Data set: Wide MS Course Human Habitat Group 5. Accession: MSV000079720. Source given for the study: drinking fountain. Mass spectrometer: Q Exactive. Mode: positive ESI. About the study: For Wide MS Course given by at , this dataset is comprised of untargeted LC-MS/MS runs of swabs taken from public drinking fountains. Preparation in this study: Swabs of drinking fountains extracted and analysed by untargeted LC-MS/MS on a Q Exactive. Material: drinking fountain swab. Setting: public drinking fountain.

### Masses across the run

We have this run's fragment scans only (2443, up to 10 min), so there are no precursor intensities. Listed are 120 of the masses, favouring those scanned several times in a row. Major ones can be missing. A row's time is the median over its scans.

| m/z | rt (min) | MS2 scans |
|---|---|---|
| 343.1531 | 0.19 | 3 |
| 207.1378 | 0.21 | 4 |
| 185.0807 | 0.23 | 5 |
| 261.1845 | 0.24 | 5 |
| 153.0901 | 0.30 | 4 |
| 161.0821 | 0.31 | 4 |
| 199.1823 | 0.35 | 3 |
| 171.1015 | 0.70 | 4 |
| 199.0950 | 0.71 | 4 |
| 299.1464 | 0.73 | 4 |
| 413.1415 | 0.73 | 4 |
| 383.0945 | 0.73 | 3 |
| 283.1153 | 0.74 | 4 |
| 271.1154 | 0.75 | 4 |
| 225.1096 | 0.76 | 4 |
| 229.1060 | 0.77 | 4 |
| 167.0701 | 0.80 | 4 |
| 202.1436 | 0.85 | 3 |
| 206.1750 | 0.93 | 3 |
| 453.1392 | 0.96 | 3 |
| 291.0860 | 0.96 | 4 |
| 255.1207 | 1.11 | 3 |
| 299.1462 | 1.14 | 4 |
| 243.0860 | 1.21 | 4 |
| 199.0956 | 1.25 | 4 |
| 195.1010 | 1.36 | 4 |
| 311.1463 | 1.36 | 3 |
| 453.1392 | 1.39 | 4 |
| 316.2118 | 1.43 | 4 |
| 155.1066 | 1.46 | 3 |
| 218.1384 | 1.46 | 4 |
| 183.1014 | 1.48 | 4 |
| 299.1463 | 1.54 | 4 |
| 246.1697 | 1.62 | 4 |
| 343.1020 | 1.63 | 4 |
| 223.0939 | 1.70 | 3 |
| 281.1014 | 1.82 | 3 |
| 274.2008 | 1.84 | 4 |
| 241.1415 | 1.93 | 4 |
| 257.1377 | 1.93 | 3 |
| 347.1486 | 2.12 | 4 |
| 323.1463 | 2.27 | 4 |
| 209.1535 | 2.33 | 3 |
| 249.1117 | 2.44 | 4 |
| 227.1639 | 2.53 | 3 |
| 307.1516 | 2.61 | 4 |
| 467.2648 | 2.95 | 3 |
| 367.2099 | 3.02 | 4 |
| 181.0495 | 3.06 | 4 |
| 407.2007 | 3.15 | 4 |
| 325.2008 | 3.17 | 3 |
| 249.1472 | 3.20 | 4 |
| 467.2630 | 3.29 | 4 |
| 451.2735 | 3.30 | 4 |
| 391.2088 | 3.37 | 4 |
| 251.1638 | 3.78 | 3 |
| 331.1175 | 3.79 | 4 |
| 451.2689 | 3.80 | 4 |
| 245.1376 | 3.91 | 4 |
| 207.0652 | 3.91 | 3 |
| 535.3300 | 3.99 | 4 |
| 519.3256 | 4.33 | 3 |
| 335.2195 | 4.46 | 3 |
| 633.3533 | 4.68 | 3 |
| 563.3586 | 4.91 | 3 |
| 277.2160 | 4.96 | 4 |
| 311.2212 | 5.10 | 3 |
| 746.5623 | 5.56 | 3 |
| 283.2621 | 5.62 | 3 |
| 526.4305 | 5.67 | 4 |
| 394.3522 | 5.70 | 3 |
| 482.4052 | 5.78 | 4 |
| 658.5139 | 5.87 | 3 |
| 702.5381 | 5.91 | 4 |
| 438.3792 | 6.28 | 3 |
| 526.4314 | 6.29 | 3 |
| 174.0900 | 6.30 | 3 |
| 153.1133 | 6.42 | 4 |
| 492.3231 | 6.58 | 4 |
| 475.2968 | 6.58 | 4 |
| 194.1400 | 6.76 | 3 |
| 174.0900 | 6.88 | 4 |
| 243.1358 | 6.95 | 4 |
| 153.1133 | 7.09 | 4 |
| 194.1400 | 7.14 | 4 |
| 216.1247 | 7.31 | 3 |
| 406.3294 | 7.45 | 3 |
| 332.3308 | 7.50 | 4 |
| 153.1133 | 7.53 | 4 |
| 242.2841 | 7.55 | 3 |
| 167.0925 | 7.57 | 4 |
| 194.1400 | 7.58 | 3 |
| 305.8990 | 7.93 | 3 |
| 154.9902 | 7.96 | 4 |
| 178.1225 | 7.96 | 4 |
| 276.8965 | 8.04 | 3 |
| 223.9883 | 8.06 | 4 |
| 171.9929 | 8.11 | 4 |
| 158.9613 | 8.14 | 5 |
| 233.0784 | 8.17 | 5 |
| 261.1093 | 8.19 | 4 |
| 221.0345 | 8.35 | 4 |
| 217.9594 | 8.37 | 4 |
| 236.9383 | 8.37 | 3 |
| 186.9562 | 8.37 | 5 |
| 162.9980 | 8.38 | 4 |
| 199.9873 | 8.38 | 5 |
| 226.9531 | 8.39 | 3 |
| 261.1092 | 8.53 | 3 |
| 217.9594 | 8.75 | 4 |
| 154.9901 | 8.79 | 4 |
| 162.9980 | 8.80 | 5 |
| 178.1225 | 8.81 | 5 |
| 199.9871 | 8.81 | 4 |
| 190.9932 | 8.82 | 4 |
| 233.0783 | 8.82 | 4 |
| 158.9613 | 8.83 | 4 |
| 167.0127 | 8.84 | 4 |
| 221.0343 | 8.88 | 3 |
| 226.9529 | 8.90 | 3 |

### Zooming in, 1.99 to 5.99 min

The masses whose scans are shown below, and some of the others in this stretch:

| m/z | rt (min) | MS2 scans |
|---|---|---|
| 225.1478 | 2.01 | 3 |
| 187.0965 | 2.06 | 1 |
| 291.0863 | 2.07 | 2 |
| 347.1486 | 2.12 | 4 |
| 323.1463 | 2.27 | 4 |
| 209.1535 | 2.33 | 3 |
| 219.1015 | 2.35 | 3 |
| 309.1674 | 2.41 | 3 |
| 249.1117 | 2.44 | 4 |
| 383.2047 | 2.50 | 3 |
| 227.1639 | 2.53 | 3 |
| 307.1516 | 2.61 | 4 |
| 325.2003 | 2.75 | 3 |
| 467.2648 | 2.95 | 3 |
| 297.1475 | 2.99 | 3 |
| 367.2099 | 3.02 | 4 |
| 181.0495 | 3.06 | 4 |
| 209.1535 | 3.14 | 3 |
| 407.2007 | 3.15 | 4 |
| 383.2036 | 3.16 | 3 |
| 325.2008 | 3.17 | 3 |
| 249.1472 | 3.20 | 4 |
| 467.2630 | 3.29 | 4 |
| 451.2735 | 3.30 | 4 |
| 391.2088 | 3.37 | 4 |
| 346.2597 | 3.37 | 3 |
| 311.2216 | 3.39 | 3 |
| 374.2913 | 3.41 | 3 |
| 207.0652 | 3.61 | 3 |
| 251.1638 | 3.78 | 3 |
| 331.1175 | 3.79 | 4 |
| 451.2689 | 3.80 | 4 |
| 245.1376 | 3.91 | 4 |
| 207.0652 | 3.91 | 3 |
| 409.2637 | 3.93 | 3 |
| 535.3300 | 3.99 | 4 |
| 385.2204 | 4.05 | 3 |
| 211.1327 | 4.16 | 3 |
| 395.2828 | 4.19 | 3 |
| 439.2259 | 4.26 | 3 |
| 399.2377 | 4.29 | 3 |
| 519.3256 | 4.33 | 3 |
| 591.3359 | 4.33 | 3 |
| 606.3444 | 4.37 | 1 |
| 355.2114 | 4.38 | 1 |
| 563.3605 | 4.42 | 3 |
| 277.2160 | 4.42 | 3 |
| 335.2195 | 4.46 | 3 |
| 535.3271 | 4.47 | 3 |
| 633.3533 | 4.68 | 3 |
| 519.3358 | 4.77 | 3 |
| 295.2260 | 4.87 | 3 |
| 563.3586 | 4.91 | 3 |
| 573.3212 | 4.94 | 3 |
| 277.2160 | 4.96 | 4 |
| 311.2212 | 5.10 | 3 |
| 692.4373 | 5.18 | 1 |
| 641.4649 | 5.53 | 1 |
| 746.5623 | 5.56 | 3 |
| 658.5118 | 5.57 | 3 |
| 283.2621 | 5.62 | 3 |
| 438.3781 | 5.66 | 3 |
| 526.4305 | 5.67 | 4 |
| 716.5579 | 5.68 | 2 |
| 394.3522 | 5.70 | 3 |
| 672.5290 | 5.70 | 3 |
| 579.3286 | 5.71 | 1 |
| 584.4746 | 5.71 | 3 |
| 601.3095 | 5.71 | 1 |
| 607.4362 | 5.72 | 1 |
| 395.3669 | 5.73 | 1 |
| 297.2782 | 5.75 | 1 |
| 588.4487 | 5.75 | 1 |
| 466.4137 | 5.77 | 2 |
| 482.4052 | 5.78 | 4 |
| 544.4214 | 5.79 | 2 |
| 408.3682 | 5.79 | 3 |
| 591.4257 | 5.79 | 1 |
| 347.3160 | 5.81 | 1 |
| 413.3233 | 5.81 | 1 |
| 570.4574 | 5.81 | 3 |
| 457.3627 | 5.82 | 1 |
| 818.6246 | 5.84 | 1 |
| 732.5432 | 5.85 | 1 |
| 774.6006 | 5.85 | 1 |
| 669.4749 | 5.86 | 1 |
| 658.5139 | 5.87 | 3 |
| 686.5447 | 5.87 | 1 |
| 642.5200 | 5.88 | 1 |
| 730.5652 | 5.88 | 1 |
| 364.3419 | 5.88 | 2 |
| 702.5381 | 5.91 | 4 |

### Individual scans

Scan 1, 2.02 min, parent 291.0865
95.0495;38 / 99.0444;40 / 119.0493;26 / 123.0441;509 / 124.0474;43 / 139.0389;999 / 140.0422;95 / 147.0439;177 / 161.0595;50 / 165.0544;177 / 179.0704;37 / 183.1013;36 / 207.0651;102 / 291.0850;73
[M+H]+ of epicatechin (C15H14O6); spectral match. Oc1cc(O)c2c(c1)OC(c1ccc(O)c(O)c1)C(O)C2 The isomer 3`,4,4`,5,7-Pentahydroxyflavan (Oc1cc(O)c2c(c1)OC(c1ccc(O)c(O)c1)CC2O) fits about as well. Compound class: Flavonoids.
Fragment ions: 291.0850 = C15H15O6+ precursor; 207.0651 = C11H11O4+ (C4H4O2 lost); 179.0704 = C10H11O3+; 165.0544 = C9H9O3+; 161.0595 = C10H9O2+; 147.0439 = C9H7O2+; 139.0389 = C7H7O3+; 123.0441 = C7H7O2+; 119.0493 = C8H7O+; 95.0495 = C6H7O+

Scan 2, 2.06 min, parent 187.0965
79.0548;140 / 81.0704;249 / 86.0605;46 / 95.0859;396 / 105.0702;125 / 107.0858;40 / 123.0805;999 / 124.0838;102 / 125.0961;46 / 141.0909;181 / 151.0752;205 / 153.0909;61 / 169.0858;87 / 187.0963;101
Composition C9H15O4+; not identified further.
Fragment ions: 187.0963 = C9H15O4+ precursor; 169.0858 = C9H13O3+ (H2O lost); 151.0752 = C9H11O2+ (2 H2O lost); 141.0909 = C8H13O2+ (CH2O2 lost); 107.0858 = C8H11+ (CH4O4 lost); 105.0702 = C8H9+; 95.0859 = C7H11+ (C2H4O4 lost); 81.0704 = C6H9+; 79.0548 = C6H7+

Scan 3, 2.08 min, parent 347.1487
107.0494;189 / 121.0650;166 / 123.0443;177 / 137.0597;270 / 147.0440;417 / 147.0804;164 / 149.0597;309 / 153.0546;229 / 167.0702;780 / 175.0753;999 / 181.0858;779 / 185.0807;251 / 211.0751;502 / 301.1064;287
Composition C19H23O6+; not identified further.
Fragment ions: 301.1064 = C17H17O5+ (C2H6O lost); 211.0751 = C14H11O2+; 185.0807 = C9H13O4+; 181.0858 = C10H13O3+; 175.0753 = C11H11O2+; 167.0702 = C9H11O3+; 153.0546 = C8H9O3+; 149.0597 = C9H9O2+; 147.0804 = C10H11O+; 147.0440 = C9H7O2+; 137.0597 = C8H9O2+; 123.0443 = C7H7O2+; 121.0650 = C8H9O+; 107.0494 = C7H7O+

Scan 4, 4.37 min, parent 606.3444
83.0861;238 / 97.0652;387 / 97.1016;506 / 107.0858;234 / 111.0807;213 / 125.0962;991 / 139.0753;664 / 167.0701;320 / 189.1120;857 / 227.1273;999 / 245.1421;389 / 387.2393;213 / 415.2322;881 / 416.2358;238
Tentative composition C29H52NO12+. This scan alone may not settle the call.
Fragment ions: 415.2322 = C21H35O8+; 387.2393 = C20H35O7+; 245.1421 = C15H19NO2+•; 227.1273 = C12H19O4+; 189.1120 = C9H17O4+; 167.0701 = C9H11O3+; 139.0753 = C8H11O2+; 111.0807 = C7H11O+; 107.0858 = C8H11+; 97.1016 = C7H13+; 97.0652 = C6H9O+; 83.0861 = C6H11+

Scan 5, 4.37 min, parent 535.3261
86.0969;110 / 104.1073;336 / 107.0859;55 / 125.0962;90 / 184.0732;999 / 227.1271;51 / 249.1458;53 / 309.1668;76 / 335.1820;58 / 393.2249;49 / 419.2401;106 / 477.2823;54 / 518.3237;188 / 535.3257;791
By mass alone: 107.0859 C8H11+, 104.1073 C5H14NO+, 86.0969 C5H12N+.

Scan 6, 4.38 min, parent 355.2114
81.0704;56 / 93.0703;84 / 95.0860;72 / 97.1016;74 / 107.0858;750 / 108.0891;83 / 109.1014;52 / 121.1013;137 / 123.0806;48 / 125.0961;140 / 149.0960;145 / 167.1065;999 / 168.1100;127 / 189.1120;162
C19H31O6+; most likely C19H30O6 as [M+H]+. No structure assigned.
Fragment ions: 189.1120 = C9H17O4+; 167.1065 = C10H15O2+; 109.1014 = C8H13+; 107.0858 = C8H11+; 97.1016 = C7H13+; 95.0860 = C7H11+; 93.0703 = C7H9+; 81.0704 = C6H9+

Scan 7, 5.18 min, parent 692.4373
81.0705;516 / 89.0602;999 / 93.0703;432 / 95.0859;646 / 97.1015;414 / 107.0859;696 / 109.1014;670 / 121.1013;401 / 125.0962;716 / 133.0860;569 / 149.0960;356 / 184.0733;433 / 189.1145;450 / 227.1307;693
Tentative formulas, best first: C38H62NO10+, score 0.51. Assuming C38H62NO10+: peaks explained: 109.1014 C8H13+, 107.0859 C8H11+, 97.1015 C7H13+, 95.0859 C7H11+, 93.0703 C7H9+, 81.0705 C6H9+.

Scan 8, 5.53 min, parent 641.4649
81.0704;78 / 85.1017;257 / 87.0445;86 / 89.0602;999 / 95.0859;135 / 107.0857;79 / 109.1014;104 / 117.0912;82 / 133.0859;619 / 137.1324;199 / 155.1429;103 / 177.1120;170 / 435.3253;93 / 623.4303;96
By mass alone: 137.1324 C10H17+, 109.1014 C8H13+, 107.0857 C8H11+, 95.0859 C7H11+, 89.0602 C4H9O2+, 87.0445 C4H7O2+, 85.1017 C6H13+, 81.0704 C6H9+.

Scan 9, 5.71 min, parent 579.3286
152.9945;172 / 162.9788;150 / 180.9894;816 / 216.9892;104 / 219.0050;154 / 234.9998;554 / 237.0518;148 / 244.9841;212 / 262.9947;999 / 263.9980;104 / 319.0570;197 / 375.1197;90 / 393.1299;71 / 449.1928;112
C28H52O10P+; most likely C28H51O10P as [M+H]+. No structure assigned.
Fragment ions: 449.1928 = C20H34O9P+; 393.1299 = C16H26O9P+; 262.9947 = C8H8O8P+; 244.9841 = C8H6O7P+; 237.0518 = C8H14O6P+; 234.9998 = C7H8O7P+; 219.0050 = C7H8O6P+; 216.9892 = C7H6O6P+; 180.9894 = C4H6O6P+; 162.9788 = C4H4O5P+; 152.9945 = C3H6O5P+
Ranked candidates for C28H51O10P [M+H]+: 18% CCCCOC(=O)CC(C(=O)OCCCC)P(=O)(OCCCC)C(CC(=O)OCCCC)C(=O)OCCCC (in silico); 82% other

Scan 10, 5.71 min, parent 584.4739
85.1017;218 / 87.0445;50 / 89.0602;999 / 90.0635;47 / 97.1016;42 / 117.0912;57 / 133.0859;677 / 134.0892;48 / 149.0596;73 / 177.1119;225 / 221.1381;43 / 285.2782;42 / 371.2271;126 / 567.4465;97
[M+NH4]+ of C30H62O9; a weak lead is CCCCCCCCCCCCCCOCCOCCOCCOCCOCCOCCOCCOCCO or something close to it. Class: Organooxygen compounds.
Fragment ions: 567.4465 = C30H63O9+ (NH3 lost); 371.2271 = C16H35O9+; 285.2782 = C18H37O2+; 221.1381 = C10H21O5+; 177.1119 = C8H17O4+; 149.0596 = C9H9O2+; 117.0912 = C6H13O2+; 97.1016 = C7H13+; 89.0602 = C4H9O2+; 87.0445 = C4H7O2+; 85.1017 = C6H13+

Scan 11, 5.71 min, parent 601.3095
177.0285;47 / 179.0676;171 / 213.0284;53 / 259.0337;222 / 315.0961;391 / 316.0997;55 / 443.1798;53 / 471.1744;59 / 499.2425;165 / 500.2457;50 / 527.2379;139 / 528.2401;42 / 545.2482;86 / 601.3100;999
Comes out with scan 9, and the two masses fit one molecule, C28H51O10P, as [M+H]+ there and [M+Na]+ here. So this ion is probably C28H51NaO10P+.
Fragment ions: 601.3100 = C28H51NaO10P+ precursor; 545.2482 = C24H43NaO10P+ (C4H8 lost); 527.2379 = C24H41NaO9P+ (C4H10O lost); 499.2425 = C23H41NaO8P+; 471.1744 = C20H33NaO9P+; 443.1798 = C19H33NaO8P+; 315.0961 = C12H21NaO6P+; 259.0337 = C8H13NaO6P+; 213.0284 = C7H11NaO4P+; 179.0676 = C8H12NaO3+; 177.0285 = C4H11NaO4P+

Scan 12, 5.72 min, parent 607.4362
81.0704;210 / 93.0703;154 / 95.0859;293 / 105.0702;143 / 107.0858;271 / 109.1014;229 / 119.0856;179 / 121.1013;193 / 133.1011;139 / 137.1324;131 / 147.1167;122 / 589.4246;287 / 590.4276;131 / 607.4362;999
Tentative formulas, best first: C39H59O5+, score 0.89. Top candidate: [M+H]+ of C39H58O5. Assuming C39H59O5+: fragments: 589.4246 C39H57O4+, 147.1167 C11H15+, 137.1324 C10H17+, 119.0856 C9H11+, 109.1014 C8H13+, 107.0858 C8H11+, 105.0702 C8H9+, 95.0859 C7H11+, 93.0703 C7H9+, 81.0704 C6H9+. Losses from the precursor: H2O to 589.4246.

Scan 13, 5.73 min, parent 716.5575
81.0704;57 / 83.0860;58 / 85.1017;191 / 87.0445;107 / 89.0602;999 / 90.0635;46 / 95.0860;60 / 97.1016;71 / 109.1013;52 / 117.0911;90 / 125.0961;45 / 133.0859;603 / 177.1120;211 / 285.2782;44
By mass alone: 109.1013 C8H13+, 97.1016 C7H13+, 95.0860 C7H11+, 89.0602 C4H9O2+, 87.0445 C4H7O2+, 85.1017 C6H13+, 83.0860 C6H11+, 81.0704 C6H9+.

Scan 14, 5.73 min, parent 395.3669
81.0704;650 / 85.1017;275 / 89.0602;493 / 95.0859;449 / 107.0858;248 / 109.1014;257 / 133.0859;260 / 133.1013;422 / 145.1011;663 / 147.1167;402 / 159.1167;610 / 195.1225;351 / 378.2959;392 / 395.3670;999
C29H47+; most likely C29H50O2 as [M+H-2H2O]+. No structure assigned. Class: Steroids and steroid derivatives.
Fragment ions: 395.3670 = C29H47+ precursor; 159.1167 = C12H15+; 147.1167 = C11H15+; 145.1011 = C11H13+; 109.1014 = C8H13+; 107.0858 = C8H11+; 95.0859 = C7H11+; 85.1017 = C6H13+; 81.0704 = C6H9+

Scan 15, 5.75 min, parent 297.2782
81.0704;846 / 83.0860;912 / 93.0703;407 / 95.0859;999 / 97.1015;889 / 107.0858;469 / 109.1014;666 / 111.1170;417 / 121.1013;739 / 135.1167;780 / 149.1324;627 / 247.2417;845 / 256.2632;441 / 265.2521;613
C19H37O2+; most likely C19H36O2 as [M+H]+. No structure assigned. Class: Fatty Acyls.
Fragment ions: 265.2521 = C18H33O+ (CH4O lost); 247.2417 = C18H31+; 149.1324 = C11H17+; 135.1167 = C10H15+; 111.1170 = C8H15+; 109.1014 = C8H13+; 107.0858 = C8H11+; 97.1015 = C7H13+; 95.0859 = C7H11+; 93.0703 = C7H9+; 83.0860 = C6H11+; 81.0704 = C6H9+

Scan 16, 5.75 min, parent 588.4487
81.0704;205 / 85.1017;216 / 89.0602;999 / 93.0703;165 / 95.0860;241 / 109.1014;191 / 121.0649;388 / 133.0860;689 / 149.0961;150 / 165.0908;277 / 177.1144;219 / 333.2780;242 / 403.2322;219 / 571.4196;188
Tentative composition C32H62NO8+.
Fragment ions: 571.4196 = C32H59O8+ (NH3 lost); 403.2322 = C20H35O8+; 165.0908 = C10H13O2+; 121.0649 = C8H9O+; 109.1014 = C8H13+; 95.0860 = C7H11+; 93.0703 = C7H9+; 85.1017 = C6H13+; 81.0704 = C6H9+

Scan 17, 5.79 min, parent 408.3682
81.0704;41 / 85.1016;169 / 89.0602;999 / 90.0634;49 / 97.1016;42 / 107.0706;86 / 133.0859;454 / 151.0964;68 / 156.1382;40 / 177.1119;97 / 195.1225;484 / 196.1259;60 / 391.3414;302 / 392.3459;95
[M+NH4]+ of C22H46O5; a weak lead is 2-[2-[2-(2-tetradecoxyethoxy)ethoxy]ethoxy]ethanol, CCCCCCCCCCCCCCOCCOCCOCCOCCO or something close to it.
Fragment ions: 391.3414 = C22H47O5+ (NH3 lost); 195.1225 = C8H19O5+; 156.1382 = C9H18NO+; 151.0964 = C6H15O4+; 107.0706 = C4H11O3+; 97.1016 = C7H13+; 85.1016 = C6H13+; 81.0704 = C6H9+

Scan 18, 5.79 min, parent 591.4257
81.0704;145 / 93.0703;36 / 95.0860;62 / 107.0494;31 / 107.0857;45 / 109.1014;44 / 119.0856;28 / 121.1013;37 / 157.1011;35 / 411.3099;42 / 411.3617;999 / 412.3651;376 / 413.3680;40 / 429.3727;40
[M+H]+ of C35H58O7; a weak lead is CCC(CCC(C)C1CCC2C3C(=O)C=C4CC(OC5OC(CO)C(O)C(O)C5O)CCC4(C)C3CCC12C)C(C)C or something close to it.
Fragment ions: 429.3727 = C29H49O2+; 411.3617 = C29H47O+; 411.3099 = C24H43O5+; 109.1014 = C8H13+; 107.0857 = C8H11+; 95.0860 = C7H11+; 81.0704 = C6H9+

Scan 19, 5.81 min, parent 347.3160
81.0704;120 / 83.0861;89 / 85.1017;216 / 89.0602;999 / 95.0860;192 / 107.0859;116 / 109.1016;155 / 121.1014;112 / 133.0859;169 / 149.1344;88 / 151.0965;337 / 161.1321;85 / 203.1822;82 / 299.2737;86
[M+H]+ of C20H42O4; a weak lead is 2-[2-(2-tetradecoxyethoxy)ethoxy]ethanol, CCCCCCCCCCCCCCOCCOCCOCCO or something close to it. Class: Organooxygen compounds.
Fragment ions: 161.1321 = C12H17+; 151.0965 = C6H15O4+; 109.1016 = C8H13+; 107.0859 = C8H11+; 95.0860 = C7H11+; 85.1017 = C6H13+; 83.0861 = C6H11+; 81.0704 = C6H9+

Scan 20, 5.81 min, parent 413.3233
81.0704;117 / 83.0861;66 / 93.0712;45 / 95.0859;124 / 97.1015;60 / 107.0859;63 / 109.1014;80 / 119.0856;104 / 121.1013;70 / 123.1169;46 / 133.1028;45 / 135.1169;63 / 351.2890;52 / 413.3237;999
Appears at about the same time as scan 17, and the two masses fit one molecule, C22H46O5, as [M+NH4]+ there and [M+Na]+ here. [M+Na]+ of C22H46O5; a weak lead is 2-[2-[2-(2-tetradecoxyethoxy)ethoxy]ethoxy]ethanol, CCCCCCCCCCCCCCOCCOCCOCCOCCO or something close to it. Class: Organooxygen compounds. Another ion of the same compound would help confirm this.
Fragment ions: 413.3237 = C22H46NaO5+ precursor; 135.1169 = C10H15+; 123.1169 = C9H15+; 119.0856 = C9H11+; 109.1014 = C8H13+; 107.0859 = C8H11+; 97.1015 = C7H13+; 95.0859 = C7H11+; 83.0861 = C6H11+; 81.0704 = C6H9+

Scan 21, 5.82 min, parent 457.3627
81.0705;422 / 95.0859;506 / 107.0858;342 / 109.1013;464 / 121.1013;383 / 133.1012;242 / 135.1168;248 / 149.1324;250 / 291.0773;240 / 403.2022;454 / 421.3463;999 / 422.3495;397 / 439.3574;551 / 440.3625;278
Composition C25H49N2O5+; not identified further. Another ion of the same compound would help confirm this.
Fragment ions: 149.1324 = C11H17+; 135.1168 = C10H15+; 109.1013 = C8H13+; 107.0858 = C8H11+; 95.0859 = C7H11+; 81.0705 = C6H9+

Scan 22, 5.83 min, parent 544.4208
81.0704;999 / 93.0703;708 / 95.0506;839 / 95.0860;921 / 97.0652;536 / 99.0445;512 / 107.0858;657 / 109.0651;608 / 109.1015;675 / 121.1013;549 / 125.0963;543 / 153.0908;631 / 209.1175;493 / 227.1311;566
Tentative composition C30H58NO7+. This scan alone may not settle the call.
Fragment ions: 227.1311 = C15H17NO+•; 209.1175 = C12H17O3+; 109.1015 = C8H13+; 109.0651 = C7H9O+; 107.0858 = C8H11+; 99.0445 = C5H7O2+; 97.0652 = C6H9O+; 95.0860 = C7H11+; 93.0703 = C7H9+; 81.0704 = C6H9+

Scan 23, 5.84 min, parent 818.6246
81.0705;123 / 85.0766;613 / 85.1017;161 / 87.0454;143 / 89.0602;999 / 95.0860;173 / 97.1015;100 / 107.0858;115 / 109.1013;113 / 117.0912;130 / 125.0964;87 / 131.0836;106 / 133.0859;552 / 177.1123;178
Tentative composition C41H88NO14+. This scan alone may not settle the call.
Fragment ions: 177.1123 = C8H17O4+; 117.0912 = C6H13O2+; 109.1013 = C8H13+; 107.0858 = C8H11+; 97.1015 = C7H13+; 95.0860 = C7H11+; 89.0602 = C4H9O2+; 85.1017 = C6H13+; 81.0705 = C6H9+
Ranked candidates for C41H84O14 [M+NH4]+: 32% CCCCCCCCCCCCCCCOCCOCCOCCOCCOCCOCCOCCOCCOCCOCCOCCOCCOCCO; 68% other

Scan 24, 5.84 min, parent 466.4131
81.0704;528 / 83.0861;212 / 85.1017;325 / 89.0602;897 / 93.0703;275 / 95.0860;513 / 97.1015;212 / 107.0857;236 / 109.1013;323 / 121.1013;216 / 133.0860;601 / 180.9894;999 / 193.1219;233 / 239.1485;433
By mass alone: 109.1013 C8H13+, 107.0857 C8H11+, 97.1015 C7H13+, 95.0860 C7H11+, 93.0703 C7H9+, 89.0602 C4H9O2+, 85.1017 C6H13+, 83.0861 C6H11+, 81.0704 C6H9+.

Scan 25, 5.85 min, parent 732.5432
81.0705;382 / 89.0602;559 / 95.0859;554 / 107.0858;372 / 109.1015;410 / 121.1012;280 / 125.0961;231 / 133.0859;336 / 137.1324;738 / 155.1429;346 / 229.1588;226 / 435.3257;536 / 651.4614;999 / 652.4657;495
By mass alone: 137.1324 C10H17+, 109.1015 C8H13+, 107.0858 C8H11+, 95.0859 C7H11+, 89.0602 C4H9O2+, 81.0705 C6H9+.

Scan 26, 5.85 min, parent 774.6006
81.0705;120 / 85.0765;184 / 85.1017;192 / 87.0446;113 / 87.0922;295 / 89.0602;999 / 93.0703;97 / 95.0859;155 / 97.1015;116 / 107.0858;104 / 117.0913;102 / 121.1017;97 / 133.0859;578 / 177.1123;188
By mass alone: 117.0913 C6H13O2+, 107.0858 C8H11+, 97.1015 C7H13+, 95.0859 C7H11+, 93.0703 C7H9+, 89.0602 C4H9O2+, 87.0922 C4H11N2+, 87.0446 C4H7O2+, 85.1017 C6H13+, 85.0765 C4H9N2+, 81.0705 C6H9+.

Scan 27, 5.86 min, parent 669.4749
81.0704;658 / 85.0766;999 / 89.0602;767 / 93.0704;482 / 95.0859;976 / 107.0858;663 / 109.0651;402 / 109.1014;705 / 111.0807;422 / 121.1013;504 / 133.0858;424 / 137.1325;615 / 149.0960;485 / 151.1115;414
By mass alone: 137.1325 C10H17+, 111.0807 C7H11O+, 109.1014 C8H13+, 109.0651 C7H9O+, 107.0858 C8H11+, 95.0859 C7H11+, 93.0704 C7H9+, 89.0602 C4H9O2+, 85.0766 C4H9N2+, 81.0704 C6H9+.

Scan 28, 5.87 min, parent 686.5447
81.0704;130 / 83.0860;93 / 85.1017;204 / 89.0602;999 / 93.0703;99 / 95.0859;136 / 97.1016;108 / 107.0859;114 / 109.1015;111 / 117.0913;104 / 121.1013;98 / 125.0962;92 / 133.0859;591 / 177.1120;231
C35H76NO11+; most likely C35H72O11 as [M+NH4]+. No structure assigned. This scan alone may not settle the call.
Fragment ions: 177.1120 = C8H17O4+; 117.0913 = C6H13O2+; 109.1015 = C8H13+; 107.0859 = C8H11+; 97.1016 = C7H13+; 95.0859 = C7H11+; 93.0703 = C7H9+; 89.0602 = C4H9O2+; 85.1017 = C6H13+; 83.0860 = C6H11+; 81.0704 = C6H9+
Ranked candidates for C35H72O11 [M+NH4]+: 29% CCCCCCCCCCCCCCCOCCOCCOCCOCCOCCOCCOCCOCCOCCOCCO; 71% other

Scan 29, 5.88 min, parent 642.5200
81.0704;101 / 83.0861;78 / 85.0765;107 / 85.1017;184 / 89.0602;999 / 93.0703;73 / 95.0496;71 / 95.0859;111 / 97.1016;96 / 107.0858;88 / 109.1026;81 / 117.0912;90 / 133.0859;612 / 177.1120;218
By mass alone: 117.0912 C6H13O2+, 107.0858 C8H11+, 97.1016 C7H13+, 95.0859 C7H11+, 95.0496 C6H7O+, 93.0703 C7H9+, 89.0602 C4H9O2+, 85.1017 C6H13+, 85.0765 C4H9N2+, 83.0861 C6H11+, 81.0704 C6H9+.

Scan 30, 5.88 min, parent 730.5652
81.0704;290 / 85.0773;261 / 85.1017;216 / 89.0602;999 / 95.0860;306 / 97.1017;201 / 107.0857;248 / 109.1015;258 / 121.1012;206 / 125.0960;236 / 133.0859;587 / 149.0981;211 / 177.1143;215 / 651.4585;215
Tentative composition C37H80NO12+. Class: Organooxygen compounds. This scan alone may not settle the call.
Fragment ions: 177.1143 = C11H15NO+•; 109.1015 = C8H13+; 107.0857 = C8H11+; 97.1017 = C7H13+; 95.0860 = C7H11+; 89.0602 = C4H9O2+; 85.1017 = C6H13+; 81.0704 = C6H9+

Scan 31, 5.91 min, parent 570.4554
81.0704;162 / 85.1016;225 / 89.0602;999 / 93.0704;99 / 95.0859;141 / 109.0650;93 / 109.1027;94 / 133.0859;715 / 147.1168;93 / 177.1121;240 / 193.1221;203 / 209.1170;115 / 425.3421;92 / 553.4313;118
Tentative composition C29H64NO9+. This scan alone may not settle the call.
Fragment ions: 553.4313 = C29H61O9+ (NH3 lost); 209.1170 = C12H17O3+; 193.1221 = C12H17O2+; 177.1121 = C8H17O4+; 147.1168 = C11H15+; 109.0650 = C7H9O+; 95.0859 = C7H11+; 93.0704 = C7H9+; 89.0602 = C4H9O2+; 85.1016 = C6H13+; 81.0704 = C6H9+
Ranked candidates for C29H60O9 [M+NH4]+: 12% CCCCCCCCCCCC(C)OCCOCCOCCOCCOCCOCCOCCOCCO; 6% CCCCCCCCCCCCCOCCOCCOCCOCCOCCOCCOCCOCCO; 82% other

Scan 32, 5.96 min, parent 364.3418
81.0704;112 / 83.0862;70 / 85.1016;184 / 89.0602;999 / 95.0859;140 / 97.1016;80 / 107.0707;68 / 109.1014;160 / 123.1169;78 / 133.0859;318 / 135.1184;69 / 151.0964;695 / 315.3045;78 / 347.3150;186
Appears at about the same time as scan 19, and together they fit one molecule, C20H42O4, as [M+H]+ there and [M+NH4]+ here. [M+NH4]+ of C20H42O4; a weak lead is 2-[2-(2-tetradecoxyethoxy)ethoxy]ethanol, CCCCCCCCCCCCCCOCCOCCOCCO or something close to it. Class: Organooxygen compounds.
Fragment ions: 347.3150 = C20H43O4+ (NH3 lost); 151.0964 = C6H15O4+; 123.1169 = C9H15+; 109.1014 = C8H13+; 107.0707 = C4H11O3+; 97.1016 = C7H13+; 95.0859 = C7H11+; 85.1016 = C6H13+; 83.0862 = C6H11+; 81.0704 = C6H9+

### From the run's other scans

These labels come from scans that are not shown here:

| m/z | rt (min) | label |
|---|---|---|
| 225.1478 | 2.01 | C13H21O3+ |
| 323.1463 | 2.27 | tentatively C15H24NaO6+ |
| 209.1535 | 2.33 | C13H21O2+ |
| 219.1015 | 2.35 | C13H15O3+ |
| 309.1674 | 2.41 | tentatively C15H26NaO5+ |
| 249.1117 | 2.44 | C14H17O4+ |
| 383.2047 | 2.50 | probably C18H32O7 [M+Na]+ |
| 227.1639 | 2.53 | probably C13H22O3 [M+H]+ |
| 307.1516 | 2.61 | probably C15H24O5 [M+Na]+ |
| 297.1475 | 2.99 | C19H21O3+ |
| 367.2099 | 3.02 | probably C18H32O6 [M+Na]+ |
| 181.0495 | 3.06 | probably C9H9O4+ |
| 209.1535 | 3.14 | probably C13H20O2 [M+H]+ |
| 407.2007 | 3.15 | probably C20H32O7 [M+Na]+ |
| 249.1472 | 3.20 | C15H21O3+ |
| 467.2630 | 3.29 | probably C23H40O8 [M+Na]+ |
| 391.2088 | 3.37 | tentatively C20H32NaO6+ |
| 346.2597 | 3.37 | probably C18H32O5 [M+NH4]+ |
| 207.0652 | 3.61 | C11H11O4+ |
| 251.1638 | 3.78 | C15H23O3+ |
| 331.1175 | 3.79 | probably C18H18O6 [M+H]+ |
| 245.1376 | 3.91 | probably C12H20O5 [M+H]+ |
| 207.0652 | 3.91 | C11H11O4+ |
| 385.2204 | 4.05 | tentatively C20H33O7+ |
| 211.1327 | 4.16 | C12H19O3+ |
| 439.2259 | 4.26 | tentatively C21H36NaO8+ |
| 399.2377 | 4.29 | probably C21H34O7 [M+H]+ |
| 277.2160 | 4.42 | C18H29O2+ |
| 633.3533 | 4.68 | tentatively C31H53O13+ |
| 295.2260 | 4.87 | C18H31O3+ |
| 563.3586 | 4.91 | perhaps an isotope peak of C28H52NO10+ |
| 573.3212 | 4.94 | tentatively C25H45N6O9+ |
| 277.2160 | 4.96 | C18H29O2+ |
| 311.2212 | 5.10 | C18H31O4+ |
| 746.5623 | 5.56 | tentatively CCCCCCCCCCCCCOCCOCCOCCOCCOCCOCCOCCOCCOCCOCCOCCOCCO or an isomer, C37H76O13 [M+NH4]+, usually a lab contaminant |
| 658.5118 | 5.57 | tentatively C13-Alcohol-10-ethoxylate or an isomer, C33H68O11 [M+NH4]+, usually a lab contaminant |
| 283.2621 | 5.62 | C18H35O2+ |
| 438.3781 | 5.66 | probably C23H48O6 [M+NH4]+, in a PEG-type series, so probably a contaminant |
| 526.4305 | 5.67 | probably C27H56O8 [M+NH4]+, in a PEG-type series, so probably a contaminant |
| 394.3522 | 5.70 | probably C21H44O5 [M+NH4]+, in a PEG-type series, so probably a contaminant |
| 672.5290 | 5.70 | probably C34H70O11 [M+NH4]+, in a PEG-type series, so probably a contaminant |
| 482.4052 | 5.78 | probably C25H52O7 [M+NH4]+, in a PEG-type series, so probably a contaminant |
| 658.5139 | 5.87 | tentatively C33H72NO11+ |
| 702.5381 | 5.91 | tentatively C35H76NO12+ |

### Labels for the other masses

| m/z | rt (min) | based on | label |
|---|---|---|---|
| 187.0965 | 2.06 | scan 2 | C9H15O4+ |
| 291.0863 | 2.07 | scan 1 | putatively epicatechin or an isomer, C15H14O6 [M+H]+ |
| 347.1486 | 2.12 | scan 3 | C19H23O6+ |
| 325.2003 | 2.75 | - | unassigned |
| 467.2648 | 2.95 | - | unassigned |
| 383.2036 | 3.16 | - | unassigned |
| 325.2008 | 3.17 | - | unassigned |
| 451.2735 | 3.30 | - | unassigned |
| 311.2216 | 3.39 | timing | probably [M+H-H2O]+ of the molecule that gives 346.2597 (C18H32O5) |
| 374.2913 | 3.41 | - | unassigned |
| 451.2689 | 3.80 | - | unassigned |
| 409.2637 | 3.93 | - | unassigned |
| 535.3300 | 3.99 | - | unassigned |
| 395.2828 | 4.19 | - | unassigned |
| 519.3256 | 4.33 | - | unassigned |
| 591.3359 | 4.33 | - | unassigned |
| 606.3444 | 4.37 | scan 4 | tentatively C29H52NO12+ |
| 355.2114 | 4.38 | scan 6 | probably C19H30O6 [M+H]+ |
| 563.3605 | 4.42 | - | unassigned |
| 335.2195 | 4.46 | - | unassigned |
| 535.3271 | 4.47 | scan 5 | unassigned |
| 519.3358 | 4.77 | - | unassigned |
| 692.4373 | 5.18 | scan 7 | unassigned |
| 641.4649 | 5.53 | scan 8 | unassigned |
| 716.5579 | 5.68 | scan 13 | unassigned |
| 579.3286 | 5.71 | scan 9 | probably C28H51O10P [M+H]+ |
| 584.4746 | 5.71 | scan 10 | tentatively CCCCCCCCCCCCCCOCCOCCOCCOCCOCCOCCOCCOCCO or an isomer, C30H62O9 [M+NH4]+, usually a lab contaminant |
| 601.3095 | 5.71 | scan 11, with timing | probably [M+Na]+ of the molecule that gives 579.3286 (C28H51O10P) |
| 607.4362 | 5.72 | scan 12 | unassigned |
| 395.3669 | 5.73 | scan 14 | probably C29H50O2 [M+H-2H2O]+ |
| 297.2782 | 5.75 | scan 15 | probably C19H36O2 [M+H]+ |
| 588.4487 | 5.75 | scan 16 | tentatively C32H62NO8+ |
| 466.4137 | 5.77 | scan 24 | unassigned |
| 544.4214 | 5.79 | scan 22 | tentatively C30H58NO7+ |
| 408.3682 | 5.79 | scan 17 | tentatively 2-[2-[2-(2-tetradecoxyethoxy)ethoxy]ethoxy]ethanol or an isomer, C22H46O5 [M+NH4]+, usually a lab contaminant |
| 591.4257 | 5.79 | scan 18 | tentatively CCC(CCC(C)C1CCC2C3C(=O)C=C4CC(OC5OC(CO)C(O)C(O)C5O)CCC4(C)C3CCC12C)C(C)C or an isomer, C35H58O7 [M+H]+ |
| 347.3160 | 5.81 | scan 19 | tentatively 2-[2-(2-tetradecoxyethoxy)ethoxy]ethanol or an isomer, C20H42O4 [M+H]+, usually a lab contaminant |
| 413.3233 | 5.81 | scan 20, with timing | probably [M+Na]+ of the molecule that gives 408.3682 (C22H46O5), usually a lab contaminant |
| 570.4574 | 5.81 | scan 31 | tentatively C29H64NO9+, in a PEG-type series, so probably a contaminant |
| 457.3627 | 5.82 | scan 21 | probably C25H49N2O5+ |
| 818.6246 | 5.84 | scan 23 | tentatively C41H88NO14+ |
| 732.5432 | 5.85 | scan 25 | unassigned |
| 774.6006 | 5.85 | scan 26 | unassigned |
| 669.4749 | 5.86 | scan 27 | unassigned |
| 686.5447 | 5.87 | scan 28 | probably C35H72O11 [M+NH4]+ |
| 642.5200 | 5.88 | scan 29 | unassigned |
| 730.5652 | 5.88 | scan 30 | tentatively C37H80NO12+ |
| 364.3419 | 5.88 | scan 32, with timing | probably [M+NH4]+ of the molecule that gives 347.3160 (tentatively 2-[2-(2-tetradecoxyethoxy)ethoxy]ethanol or an isomer), usually a lab contaminant |

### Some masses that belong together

- At 3.37 min, 2 masses probably come from one molecule, C18H32O5: 346.2597 [M+NH4]+ and 311.2216 [M+H-H2O]+.
- At 5.71 min, 2 masses probably come from one molecule, C28H51O10P: 579.3286 [M+H]+ and 601.3095 [M+Na]+.
- At 5.79 min, 2 masses probably come from one molecule, tentatively 2-[2-[2-(2-tetradecoxyethoxy)ethoxy]ethoxy]ethanol or an isomer (C22H46O5), usually a lab contaminant: 408.3682 [M+NH4]+ and 413.3233 [M+Na]+.
- At 5.81 min, 2 masses probably come from one molecule, tentatively 2-[2-(2-tetradecoxyethoxy)ethoxy]ethanol or an isomer (C20H42O4), usually a lab contaminant: 347.3160 [M+H]+ and 364.3419 [M+NH4]+.